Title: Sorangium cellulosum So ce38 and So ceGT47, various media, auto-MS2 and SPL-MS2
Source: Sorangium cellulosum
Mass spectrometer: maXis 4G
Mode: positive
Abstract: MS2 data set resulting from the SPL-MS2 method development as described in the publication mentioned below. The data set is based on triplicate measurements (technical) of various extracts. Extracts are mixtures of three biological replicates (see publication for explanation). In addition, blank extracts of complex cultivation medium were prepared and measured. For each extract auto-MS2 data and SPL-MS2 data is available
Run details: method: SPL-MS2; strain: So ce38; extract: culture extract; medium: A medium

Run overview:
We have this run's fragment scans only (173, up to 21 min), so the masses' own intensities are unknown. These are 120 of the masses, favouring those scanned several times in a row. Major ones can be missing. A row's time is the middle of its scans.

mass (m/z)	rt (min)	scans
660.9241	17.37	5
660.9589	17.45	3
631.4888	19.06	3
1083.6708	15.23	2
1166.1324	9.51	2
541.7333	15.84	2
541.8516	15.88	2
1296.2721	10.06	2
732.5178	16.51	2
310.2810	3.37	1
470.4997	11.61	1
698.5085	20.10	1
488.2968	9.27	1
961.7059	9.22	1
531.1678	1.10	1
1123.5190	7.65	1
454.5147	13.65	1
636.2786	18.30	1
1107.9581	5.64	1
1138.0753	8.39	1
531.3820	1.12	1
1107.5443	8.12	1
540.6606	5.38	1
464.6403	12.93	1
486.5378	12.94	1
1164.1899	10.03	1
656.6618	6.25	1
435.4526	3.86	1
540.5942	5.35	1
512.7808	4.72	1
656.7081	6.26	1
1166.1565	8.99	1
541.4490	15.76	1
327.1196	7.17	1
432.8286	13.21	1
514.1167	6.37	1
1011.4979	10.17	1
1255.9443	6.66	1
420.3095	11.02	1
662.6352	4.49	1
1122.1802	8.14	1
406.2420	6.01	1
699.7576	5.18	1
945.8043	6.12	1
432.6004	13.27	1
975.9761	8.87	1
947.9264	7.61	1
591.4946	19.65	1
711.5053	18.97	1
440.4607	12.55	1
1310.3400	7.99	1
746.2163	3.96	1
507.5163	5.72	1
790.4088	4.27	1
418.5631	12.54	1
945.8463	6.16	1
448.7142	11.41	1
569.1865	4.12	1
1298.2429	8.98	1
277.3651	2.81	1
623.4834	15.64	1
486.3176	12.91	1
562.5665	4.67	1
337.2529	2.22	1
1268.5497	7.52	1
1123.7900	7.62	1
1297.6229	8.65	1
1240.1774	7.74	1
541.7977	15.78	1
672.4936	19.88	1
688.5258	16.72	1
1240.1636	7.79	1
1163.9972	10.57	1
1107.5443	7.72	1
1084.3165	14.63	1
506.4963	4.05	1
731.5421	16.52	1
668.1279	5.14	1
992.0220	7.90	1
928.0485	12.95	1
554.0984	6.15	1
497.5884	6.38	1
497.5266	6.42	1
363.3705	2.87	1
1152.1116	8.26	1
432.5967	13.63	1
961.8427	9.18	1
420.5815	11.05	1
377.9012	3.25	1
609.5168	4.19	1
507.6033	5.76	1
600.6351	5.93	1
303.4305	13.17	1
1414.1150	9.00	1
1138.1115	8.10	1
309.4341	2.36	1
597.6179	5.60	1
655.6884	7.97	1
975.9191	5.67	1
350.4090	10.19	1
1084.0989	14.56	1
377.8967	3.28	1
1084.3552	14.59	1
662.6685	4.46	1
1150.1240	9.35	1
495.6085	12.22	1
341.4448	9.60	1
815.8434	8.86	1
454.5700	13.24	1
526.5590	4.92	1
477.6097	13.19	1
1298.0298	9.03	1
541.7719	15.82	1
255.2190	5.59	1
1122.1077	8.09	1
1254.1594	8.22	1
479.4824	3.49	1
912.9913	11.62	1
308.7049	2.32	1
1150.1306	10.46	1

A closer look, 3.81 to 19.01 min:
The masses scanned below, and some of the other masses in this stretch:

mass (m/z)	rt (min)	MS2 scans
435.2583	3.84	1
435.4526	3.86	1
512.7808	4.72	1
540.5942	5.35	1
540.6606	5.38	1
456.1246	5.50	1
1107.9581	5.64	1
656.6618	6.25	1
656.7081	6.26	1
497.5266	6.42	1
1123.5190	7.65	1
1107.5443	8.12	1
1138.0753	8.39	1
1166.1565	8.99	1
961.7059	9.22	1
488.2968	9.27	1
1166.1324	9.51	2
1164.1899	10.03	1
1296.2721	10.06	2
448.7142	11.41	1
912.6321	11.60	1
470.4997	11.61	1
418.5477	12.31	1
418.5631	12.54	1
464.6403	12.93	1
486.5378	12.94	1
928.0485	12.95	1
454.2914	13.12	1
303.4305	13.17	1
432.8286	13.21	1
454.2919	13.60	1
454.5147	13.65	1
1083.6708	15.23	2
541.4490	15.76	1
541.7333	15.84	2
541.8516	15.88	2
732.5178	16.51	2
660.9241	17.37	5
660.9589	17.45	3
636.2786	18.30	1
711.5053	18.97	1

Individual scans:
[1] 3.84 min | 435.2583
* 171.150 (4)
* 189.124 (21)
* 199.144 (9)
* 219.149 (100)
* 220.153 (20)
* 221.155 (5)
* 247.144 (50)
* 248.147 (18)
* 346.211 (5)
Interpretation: Tentative formulas, best first: C22H35N4O5+, score 0.08.

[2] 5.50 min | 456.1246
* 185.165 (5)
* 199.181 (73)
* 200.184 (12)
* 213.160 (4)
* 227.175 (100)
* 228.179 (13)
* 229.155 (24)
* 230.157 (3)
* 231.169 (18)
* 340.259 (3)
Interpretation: Tentative formulas, best first: C19H26N3O6S2+, score 0.12.

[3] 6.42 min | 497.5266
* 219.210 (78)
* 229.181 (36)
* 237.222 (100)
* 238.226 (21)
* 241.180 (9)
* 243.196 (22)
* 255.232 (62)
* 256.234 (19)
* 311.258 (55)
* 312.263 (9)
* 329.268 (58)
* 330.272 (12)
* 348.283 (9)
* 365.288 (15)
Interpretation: Tentative formulas, best first: C33H69O2+, score 0.33.

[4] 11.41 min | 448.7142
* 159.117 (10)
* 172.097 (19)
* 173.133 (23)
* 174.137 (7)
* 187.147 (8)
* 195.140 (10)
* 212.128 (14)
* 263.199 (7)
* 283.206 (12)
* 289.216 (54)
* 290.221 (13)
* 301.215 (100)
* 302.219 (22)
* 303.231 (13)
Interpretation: Small ions: 173.133 C13H17+, 159.117 C12H15+.

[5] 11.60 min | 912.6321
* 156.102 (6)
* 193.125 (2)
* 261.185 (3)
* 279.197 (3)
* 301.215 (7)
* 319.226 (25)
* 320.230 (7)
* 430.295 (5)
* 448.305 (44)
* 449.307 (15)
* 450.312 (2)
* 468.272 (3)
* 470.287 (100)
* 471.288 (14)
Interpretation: Tentative composition C52H86N3O10+. This ion alone may not settle the call. (p = 0.62).
Assigned peaks:
430.295 C26H40NO4+
319.226 C20H31O3+
301.215 C20H29O2+
156.102 C8H14NO2+

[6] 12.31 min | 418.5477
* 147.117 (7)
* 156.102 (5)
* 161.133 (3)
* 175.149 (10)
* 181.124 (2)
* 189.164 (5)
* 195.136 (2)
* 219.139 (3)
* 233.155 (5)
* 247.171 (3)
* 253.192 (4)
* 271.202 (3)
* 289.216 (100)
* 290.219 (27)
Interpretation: Small ions: 156.102 C8H14NO2+, 147.117 C11H15+.

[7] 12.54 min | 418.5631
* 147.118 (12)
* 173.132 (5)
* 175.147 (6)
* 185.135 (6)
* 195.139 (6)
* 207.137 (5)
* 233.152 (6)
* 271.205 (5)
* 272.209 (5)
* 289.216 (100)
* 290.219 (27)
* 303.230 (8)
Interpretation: Small ions: 173.132 C13H17+, 147.118 C11H15+.

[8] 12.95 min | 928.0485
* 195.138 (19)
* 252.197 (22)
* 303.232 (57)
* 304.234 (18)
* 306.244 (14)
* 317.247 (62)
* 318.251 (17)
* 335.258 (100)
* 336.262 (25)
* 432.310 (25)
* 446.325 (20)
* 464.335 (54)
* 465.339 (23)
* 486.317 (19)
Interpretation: Unassigned.

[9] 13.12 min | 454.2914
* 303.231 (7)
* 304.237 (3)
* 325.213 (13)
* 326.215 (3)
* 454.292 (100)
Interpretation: [M+Na]+ of C26H41NO4; probably Pellasoren A, CCC=C(OC)C(=O)NC(C)C=C(C)C=C(C)C=CCC(C)C1OC(=O)C(C)CC1C or a near isomer. This scan alone may not settle the call. (p = 0.80).
Assigned peaks:
454.292 precursor
325.213 C20H30NaO2+ loss of C6H11NO2
Possible structures for C26H41NO4 [M+Na]+ (probability):
Pellasoren A, CCC=C(OC)C(=O)NC(C)C=C(C)C=C(C)C=CCC(C)C1OC(=O)C(C)CC1C 0.27
CC(=O)C1CCC2C3CCC4CC(O)C(N5CCOC(C)C5)CC4(C)C3C(=O)CC12C 0.08
not listed 0.65

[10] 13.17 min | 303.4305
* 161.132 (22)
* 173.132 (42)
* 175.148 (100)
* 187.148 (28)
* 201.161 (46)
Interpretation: No annotation.

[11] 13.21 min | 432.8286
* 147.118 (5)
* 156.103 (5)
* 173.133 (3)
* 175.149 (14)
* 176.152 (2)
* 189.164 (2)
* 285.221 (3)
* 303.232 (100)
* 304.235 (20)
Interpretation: Small ions: 156.103 C8H14NO2+, 147.118 C11H15+.

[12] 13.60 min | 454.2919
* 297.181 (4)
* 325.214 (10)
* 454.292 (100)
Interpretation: [M+Na]+ of C26H41NO4; probably Pellasoren A, CCC=C(OC)C(=O)NC(C)C=C(C)C=C(C)C=CCC(C)C1OC(=O)C(C)CC1C or a near isomer. This scan alone may not settle the call. (p = 0.80).
Assigned peaks:
454.292 precursor
297.181 C18H26NaO2+ loss of C8H15NO2
Possible structures for C26H41NO4 [M+Na]+ (probability):
Pellasoren A, CCC=C(OC)C(=O)NC(C)C=C(C)C=C(C)C=CCC(C)C1OC(=O)C(C)CC1C 0.27
CC(=O)C1CCC2C3CCC4CC(O)C(N5CCOC(C)C5)CC4(C)C3C(=O)CC12C 0.08
not listed 0.65

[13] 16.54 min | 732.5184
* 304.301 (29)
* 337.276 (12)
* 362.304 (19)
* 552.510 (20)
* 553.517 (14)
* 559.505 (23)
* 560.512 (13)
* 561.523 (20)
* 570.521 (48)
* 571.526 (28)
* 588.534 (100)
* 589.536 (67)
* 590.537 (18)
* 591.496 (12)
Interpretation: Tentative formulas, best first: C39H75NO9P+, score 0.09.

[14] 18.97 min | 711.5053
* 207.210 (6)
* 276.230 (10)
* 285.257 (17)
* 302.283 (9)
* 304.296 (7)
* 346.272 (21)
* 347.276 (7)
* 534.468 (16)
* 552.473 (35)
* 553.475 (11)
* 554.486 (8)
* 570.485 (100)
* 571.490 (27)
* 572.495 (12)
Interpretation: Tentative composition C39H72N2O7P+.

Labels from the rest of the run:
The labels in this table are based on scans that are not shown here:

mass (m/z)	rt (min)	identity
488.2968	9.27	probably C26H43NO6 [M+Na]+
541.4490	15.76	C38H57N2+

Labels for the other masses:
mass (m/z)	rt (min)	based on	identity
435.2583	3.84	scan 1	unlabelled
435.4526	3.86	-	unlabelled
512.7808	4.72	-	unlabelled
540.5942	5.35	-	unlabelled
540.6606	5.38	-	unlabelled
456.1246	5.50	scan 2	unlabelled
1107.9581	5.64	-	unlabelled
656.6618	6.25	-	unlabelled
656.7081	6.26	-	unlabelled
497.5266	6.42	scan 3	unlabelled
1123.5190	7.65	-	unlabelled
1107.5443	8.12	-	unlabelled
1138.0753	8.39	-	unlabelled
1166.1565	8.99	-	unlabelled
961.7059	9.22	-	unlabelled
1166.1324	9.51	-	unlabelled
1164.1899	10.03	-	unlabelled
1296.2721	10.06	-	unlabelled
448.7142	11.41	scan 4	unlabelled
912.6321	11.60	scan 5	tentatively C52H86N3O10+
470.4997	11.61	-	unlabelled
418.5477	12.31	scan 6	unlabelled
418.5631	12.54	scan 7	unlabelled
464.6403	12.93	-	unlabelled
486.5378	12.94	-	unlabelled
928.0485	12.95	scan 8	unlabelled
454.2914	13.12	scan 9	likely Pellasoren A or an isomer, C26H41NO4 [M+Na]+
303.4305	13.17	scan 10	unlabelled
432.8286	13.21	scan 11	unlabelled
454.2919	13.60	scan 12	likely Pellasoren A or an isomer, C26H41NO4 [M+Na]+
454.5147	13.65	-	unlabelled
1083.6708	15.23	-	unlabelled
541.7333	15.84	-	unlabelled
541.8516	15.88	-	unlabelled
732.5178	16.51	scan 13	unlabelled
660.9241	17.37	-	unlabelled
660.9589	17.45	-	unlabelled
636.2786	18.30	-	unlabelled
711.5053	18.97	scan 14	tentatively C39H72N2O7P+